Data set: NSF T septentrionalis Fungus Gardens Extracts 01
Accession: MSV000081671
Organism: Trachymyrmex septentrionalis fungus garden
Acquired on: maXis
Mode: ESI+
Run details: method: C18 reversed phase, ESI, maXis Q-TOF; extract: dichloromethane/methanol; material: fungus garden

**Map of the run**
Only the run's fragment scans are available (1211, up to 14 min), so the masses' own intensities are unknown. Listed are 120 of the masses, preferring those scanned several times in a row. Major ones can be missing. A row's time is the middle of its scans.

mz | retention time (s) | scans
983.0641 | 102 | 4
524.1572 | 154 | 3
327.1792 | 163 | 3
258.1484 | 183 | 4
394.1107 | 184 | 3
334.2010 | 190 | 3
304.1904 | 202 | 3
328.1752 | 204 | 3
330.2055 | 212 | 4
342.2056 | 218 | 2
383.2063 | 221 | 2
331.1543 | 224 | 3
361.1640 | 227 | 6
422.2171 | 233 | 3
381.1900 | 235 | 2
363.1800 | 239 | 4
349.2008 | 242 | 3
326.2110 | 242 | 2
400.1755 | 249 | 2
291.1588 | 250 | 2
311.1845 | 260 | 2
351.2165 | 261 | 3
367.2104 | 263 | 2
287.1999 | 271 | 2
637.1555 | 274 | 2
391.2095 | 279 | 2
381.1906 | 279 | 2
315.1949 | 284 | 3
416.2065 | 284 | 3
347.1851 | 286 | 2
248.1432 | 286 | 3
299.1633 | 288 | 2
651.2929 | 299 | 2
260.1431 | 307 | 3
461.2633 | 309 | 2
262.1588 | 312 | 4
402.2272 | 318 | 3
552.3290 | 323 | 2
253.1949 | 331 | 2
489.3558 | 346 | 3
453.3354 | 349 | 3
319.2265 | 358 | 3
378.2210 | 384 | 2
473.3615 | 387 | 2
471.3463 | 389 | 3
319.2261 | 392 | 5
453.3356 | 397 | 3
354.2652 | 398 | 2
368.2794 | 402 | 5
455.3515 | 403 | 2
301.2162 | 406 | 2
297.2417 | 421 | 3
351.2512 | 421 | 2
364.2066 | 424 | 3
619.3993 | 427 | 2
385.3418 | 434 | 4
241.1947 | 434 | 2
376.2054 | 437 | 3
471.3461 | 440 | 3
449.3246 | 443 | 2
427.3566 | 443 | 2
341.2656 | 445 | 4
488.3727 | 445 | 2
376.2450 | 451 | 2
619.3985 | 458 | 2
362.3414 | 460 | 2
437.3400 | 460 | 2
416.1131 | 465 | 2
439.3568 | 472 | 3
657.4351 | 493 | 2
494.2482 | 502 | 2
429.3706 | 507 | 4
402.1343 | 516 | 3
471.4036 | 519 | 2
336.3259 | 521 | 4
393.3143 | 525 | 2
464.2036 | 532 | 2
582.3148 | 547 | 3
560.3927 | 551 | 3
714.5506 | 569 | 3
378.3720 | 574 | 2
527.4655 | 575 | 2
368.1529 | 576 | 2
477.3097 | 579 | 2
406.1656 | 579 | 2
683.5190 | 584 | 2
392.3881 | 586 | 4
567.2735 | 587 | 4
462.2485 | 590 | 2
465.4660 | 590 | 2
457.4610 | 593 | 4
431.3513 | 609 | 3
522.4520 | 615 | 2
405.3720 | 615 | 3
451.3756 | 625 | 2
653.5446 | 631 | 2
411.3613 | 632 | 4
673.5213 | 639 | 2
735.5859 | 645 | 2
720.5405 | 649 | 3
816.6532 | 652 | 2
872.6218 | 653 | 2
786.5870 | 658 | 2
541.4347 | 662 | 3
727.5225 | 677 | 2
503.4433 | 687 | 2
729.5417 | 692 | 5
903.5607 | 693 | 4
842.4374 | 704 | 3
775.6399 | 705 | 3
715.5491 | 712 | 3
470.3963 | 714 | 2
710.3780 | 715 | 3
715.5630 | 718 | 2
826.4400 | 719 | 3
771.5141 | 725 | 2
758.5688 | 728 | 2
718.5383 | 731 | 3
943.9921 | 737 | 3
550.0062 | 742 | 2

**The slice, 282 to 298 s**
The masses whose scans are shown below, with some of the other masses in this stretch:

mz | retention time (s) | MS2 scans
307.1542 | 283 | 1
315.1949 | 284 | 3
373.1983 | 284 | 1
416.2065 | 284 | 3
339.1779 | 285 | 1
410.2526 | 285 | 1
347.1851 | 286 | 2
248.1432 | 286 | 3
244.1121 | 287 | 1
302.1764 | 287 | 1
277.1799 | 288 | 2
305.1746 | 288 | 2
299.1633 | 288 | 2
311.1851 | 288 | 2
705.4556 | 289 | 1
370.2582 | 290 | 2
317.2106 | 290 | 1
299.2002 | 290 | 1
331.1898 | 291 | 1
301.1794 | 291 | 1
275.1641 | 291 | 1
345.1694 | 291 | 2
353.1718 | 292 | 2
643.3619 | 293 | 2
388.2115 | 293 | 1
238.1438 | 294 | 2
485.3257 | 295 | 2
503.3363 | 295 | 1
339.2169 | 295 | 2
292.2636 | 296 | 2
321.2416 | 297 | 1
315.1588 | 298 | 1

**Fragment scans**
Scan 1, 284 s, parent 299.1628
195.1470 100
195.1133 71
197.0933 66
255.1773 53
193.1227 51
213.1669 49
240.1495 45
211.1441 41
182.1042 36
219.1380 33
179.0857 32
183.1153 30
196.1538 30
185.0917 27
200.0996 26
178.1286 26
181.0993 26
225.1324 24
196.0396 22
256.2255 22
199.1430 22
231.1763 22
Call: Best ion formula, uncertain: C19H23O3+. This scan alone may not settle the call. Much of the strong signal is not assigned to this ion.

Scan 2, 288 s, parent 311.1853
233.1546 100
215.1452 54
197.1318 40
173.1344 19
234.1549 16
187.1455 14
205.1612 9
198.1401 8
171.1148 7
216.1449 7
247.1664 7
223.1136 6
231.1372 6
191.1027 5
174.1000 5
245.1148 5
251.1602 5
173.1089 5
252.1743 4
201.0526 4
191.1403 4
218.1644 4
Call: C17H27O5+; most likely C17H26O5 as [M+H]+. No structure assigned.

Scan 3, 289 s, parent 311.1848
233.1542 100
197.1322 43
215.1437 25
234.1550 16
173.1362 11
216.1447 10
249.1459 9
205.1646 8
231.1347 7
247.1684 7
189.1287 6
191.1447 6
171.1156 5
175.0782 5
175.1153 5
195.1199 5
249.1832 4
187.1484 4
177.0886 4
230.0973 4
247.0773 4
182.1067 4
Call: C17H27O5+; most likely C17H26O5 as [M+H]+. No structure assigned.
Peak formulas, by exact mass: 247.1684 C16H23O2+ | 233.1542 C15H21O2+ | 215.1437 C15H19O+ | 197.1322 C15H17+ | 187.1484 C14H19+

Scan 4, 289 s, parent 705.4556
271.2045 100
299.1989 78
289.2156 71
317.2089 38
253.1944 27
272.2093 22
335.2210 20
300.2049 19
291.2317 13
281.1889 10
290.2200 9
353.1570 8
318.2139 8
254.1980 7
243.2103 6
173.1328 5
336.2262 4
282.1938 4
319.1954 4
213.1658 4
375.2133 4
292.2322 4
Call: Ion formula C40H65O10+; adduct and structure open. This scan alone may not settle the call.
Peak formulas, by exact mass: 335.2210 C20H31O4+ | 299.1989 C20H27O2+ | 291.2317 C19H31O2+ | 289.2156 C19H29O2+ | 281.1889 C20H25O+ | 271.2045 C19H27O+ | 253.1944 C19H25+ | 243.2103 C18H27+ | 173.1328 C13H17+

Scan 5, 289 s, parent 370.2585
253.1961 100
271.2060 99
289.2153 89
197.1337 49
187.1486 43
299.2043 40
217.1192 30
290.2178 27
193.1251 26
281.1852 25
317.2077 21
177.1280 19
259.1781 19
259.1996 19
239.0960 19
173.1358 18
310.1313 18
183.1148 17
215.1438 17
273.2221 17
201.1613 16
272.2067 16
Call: Ion formula C20H36NO5+; adduct and structure open.

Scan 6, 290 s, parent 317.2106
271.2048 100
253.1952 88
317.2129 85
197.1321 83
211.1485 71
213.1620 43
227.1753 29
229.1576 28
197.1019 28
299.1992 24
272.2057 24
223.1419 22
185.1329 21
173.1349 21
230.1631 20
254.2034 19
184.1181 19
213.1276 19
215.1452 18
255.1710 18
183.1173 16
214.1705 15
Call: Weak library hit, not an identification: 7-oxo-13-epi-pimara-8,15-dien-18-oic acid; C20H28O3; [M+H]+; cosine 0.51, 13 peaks. Formula candidates: C20H29O3+ 0.92. If C20H29O3+: peaks explained: 299.1992 C20H27O2+, 271.2048 C19H27O+, 253.1952 C19H25+, 229.1576 C16H21O+, 213.1276 C15H17O+, 211.1485 C16H19+, 197.1321 C15H17+, 185.1329 C14H17+, 183.1173 C14H15+. Neutral losses: H2O to 299.1992, CH2O2 to 271.2048, CH2O2 + H2O to 253.1952.

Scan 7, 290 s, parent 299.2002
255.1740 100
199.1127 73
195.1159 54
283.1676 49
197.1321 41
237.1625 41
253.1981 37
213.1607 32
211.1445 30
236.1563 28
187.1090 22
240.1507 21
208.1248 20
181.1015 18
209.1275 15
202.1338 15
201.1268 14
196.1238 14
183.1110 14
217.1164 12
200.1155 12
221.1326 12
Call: Ion formula C20H27O2+; adduct and structure open.
Peak formulas, by exact mass: 255.1740 C18H23O+ | 240.1507 C17H20O+• | 237.1625 C18H21+ | 236.1563 C18H20+• | 221.1326 C17H17+ | 208.1248 C16H16+• | 201.1268 C14H17O+ | 197.1321 C15H17+ | 196.1238 C15H16+• | 195.1159 C15H15+ | 181.1015 C14H13+

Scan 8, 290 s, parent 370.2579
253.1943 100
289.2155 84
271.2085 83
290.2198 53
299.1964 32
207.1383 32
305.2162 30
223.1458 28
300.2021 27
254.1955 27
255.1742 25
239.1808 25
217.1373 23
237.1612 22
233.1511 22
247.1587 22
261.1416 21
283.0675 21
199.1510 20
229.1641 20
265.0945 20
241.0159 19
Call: Ion formula C20H36NO5+; adduct and structure open. Much of the strong signal is not assigned to this ion.

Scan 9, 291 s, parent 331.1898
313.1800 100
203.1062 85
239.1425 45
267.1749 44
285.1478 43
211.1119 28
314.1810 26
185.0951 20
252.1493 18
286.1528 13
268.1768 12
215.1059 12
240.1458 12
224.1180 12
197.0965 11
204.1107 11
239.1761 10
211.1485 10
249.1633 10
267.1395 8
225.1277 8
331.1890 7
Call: Ion formula C20H27O4+; adduct and structure open. Likely class: Prenol lipids.
Peak formulas, by exact mass: 331.1890 C20H27O4+ precursor | 313.1800 C20H25O3+ | 285.1478 C18H21O3+ | 267.1749 C19H23O+ | 249.1633 C19H21+ | 239.1425 C17H19O+ | 225.1277 C16H17O+ | 215.1059 C14H15O2+ | 211.1485 C16H19+ | 211.1119 C15H15O+ | 203.1062 C13H15O2+ | 197.0965 C14H13O+ | 185.0951 C13H13O+

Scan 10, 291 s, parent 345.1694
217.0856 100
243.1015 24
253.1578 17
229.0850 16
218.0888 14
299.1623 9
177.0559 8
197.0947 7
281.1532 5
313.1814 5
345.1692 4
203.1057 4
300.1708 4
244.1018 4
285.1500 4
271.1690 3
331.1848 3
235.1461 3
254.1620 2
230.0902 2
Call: C20H25O5+; most likely C20H24O5 as [M+H]+. No structure assigned.
Candidates for C20H24O5 [M+H]+, with the chance of each: CC(C(=O)O)c1ccc2c(c1)C(=O)CC1C(C)(C(=O)O)CCCC21C (in silico) (0.14) | CC1(C(=O)O)CCCC2(C)C3=C(CCC12)C(=O)C1=C(CC3)C(=O)OC1 (0.05) | other (0.81)
Peak formulas, by exact mass: 345.1692 C20H25O5+ precursor | 281.1532 C19H21O2+ | 253.1578 C18H21O+ | 243.1015 C15H15O3+ | 229.0850 C14H13O3+ | 217.0856 C13H13O3+ | 203.1057 C13H15O2+

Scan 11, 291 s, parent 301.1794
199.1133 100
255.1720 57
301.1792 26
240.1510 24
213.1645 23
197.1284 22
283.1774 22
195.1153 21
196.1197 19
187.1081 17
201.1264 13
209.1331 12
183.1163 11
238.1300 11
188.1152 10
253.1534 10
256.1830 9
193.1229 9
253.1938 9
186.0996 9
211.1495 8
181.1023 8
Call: Ion formula C19H25O3+; adduct and structure open.

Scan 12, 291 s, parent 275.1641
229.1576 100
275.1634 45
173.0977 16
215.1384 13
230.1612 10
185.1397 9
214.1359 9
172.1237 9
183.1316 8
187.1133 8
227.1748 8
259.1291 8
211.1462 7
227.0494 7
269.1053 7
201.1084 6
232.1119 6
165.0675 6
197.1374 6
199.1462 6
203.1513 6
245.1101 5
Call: Ion formula C17H23O3+; adduct and structure open.
Candidates for C17H22O3 [M+H]+, with the chance of each: CC1(C(=O)O)CCCC2(C)C3=CC(=O)CCC3=CCC12 (0.06) | Podocarpic acid, CC1(C(=O)O)CCCC2(C)c3cc(O)ccc3CCC12 (0.04) | other (0.90)
Peak formulas, by exact mass: 275.1634 C17H23O3+ precursor | 229.1576 C16H21O+

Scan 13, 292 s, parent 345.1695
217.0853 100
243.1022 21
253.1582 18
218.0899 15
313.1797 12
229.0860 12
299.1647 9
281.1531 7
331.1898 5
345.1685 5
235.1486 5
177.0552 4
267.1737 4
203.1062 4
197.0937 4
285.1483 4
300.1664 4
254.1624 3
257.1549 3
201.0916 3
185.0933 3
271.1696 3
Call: Ion formula C20H25O5+; adduct and structure open. Likely class: Prenol lipids.
Peak formulas, by exact mass: 345.1685 C20H25O5+ precursor | 299.1647 C19H23O3+ | 281.1531 C19H21O2+ | 267.1737 C19H23O+ | 253.1582 C18H21O+ | 243.1022 C15H15O3+ | 235.1486 C18H19+ | 229.0860 C14H13O3+ | 217.0853 C13H13O3+ | 203.1062 C13H15O2+ | 177.0552 C10H9O3+

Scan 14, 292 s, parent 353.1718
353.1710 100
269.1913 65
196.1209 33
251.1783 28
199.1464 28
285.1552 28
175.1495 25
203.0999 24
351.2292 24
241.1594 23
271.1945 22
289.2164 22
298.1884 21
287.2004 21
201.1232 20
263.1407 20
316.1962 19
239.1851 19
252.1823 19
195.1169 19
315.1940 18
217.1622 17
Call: Best ion formula, uncertain: C20H26NaO4+. Much of the strong signal is not assigned to this ion.

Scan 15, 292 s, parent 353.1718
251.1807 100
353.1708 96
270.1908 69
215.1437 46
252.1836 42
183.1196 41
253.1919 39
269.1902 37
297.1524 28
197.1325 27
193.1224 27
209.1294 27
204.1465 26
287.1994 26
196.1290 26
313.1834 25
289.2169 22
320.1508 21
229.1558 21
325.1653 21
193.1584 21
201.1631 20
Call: Best ion formula, uncertain: C20H26NaO4+.

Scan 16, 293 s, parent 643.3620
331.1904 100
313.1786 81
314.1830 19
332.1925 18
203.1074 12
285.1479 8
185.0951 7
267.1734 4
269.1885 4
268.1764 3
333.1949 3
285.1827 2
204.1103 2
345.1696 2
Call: Best ion formula, uncertain: C40H51O7+. This ion alone may not settle the call.
Peak formulas, by exact mass: 331.1904 C20H27O4+ | 313.1786 C20H25O3+ | 285.1479 C18H21O3+ | 267.1734 C19H23O+ | 203.1074 C13H15O2+ | 185.0951 C13H13O+

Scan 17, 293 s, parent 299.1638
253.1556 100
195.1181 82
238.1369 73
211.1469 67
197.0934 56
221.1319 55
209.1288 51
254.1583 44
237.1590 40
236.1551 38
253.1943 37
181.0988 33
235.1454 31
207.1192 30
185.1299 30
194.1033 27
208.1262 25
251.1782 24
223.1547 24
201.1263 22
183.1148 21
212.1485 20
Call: Ion formula C19H23O3+; adduct and structure open. Possibly formed in the source. Much of the strong signal is not assigned to this ion.

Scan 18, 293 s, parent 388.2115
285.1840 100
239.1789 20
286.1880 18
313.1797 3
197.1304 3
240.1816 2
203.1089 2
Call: Best ion formula, uncertain: C22H30NO5+.
Peak formulas, by exact mass: 285.1840 C19H25O2+ | 239.1789 C18H23+

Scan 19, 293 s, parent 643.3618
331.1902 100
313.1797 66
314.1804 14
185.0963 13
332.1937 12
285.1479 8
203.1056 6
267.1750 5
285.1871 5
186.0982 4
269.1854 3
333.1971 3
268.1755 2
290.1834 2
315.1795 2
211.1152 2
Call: Best ion formula, uncertain: C40H51O7+. This ion alone may not settle the call.
Peak formulas, by exact mass: 331.1902 C20H27O4+ | 313.1797 C20H25O3+ | 285.1479 C18H21O3+ | 267.1750 C19H23O+ | 203.1056 C13H15O2+ | 185.0963 C13H13O+

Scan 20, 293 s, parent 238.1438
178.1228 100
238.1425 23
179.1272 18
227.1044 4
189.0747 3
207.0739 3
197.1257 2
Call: Best ion formula, uncertain: C13H20NO3+.
Peak formulas, by exact mass: 238.1425 C13H20NO3+ precursor | 178.1228 C11H16NO+

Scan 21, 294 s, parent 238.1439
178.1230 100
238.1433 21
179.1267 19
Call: C13H20NO3+; most likely C13H19NO3 as [M+H]+. No structure assigned. This scan alone may not settle the call.
Peak formulas, by exact mass: 238.1433 C13H20NO3+ precursor | 178.1230 C11H16NO+

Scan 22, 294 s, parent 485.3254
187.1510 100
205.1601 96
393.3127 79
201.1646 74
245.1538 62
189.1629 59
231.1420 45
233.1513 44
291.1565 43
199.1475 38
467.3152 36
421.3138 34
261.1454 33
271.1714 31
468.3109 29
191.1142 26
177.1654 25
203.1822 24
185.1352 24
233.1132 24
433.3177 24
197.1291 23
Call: C30H45O5+; most likely C30H44O5 as [M+H]+. No structure assigned.

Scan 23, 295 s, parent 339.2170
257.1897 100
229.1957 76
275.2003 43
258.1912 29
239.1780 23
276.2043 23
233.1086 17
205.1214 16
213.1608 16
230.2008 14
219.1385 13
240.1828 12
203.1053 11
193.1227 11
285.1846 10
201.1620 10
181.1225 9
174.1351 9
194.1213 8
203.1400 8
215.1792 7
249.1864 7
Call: Best ion formula, uncertain: C19H31O5+.
Peak formulas, by exact mass: 285.1846 C19H25O2+ | 275.2003 C18H27O2+ | 257.1897 C18H25O+ | 239.1780 C18H23+ | 229.1957 C17H25+ | 219.1385 C14H19O2+ | 215.1792 C16H23+ | 205.1214 C13H17O2+ | 193.1227 C12H17O2+ | 181.1225 C11H17O2+

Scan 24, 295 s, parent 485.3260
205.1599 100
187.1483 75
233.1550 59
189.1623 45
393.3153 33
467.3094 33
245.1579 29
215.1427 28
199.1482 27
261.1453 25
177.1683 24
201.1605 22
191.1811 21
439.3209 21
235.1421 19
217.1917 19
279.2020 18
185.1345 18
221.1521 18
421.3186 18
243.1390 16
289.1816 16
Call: Ion formula C30H45O5+; adduct and structure open.

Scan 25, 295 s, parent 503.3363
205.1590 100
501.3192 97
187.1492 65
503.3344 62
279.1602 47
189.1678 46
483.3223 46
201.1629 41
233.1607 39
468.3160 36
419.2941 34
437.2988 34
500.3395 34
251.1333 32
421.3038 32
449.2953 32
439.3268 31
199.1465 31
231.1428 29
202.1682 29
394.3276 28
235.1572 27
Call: Ion formula C30H47O6+; adduct and structure open.

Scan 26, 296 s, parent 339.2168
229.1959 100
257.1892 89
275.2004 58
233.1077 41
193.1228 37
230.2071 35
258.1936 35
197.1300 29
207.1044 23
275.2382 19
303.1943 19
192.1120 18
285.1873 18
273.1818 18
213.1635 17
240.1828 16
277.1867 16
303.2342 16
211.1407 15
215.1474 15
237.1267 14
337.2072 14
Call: C19H31O5+; most likely C19H30O5 as [M+H]+. No structure assigned. Much of the strong signal is not assigned to this ion.

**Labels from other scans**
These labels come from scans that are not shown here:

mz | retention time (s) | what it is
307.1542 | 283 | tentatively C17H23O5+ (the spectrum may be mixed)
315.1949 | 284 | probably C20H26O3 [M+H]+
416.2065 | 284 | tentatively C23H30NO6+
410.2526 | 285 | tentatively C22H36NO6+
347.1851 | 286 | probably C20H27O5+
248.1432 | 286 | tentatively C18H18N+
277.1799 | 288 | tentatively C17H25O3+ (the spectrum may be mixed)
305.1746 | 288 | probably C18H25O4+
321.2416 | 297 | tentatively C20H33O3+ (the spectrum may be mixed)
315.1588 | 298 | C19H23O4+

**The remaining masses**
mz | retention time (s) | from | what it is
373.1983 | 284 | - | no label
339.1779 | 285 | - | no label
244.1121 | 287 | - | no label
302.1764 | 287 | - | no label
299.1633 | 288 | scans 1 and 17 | tentatively C19H23O3+ (the spectrum may be mixed)
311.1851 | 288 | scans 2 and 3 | probably C17H26O5 [M+H]+
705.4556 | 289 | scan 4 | probably C40H65O10+
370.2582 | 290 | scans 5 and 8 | probably C20H36NO5+
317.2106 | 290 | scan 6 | no label
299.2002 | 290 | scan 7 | C20H27O2+
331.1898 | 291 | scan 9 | C20H27O4+
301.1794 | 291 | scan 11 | probably C19H25O3+
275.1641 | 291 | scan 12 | C17H23O3+
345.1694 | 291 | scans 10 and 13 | probably C20H24O5 [M+H]+
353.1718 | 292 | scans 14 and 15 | tentatively C20H26NaO4+ (the spectrum may be mixed)
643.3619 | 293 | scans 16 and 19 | tentatively C40H51O7+
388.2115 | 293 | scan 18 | tentatively C22H30NO5+
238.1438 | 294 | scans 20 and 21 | probably C13H19NO3 [M+H]+
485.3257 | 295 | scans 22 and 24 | probably C30H44O5 [M+H]+
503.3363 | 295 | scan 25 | probably C30H47O6+
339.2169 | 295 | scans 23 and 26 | probably C19H30O5 [M+H]+ (the spectrum may be mixed)
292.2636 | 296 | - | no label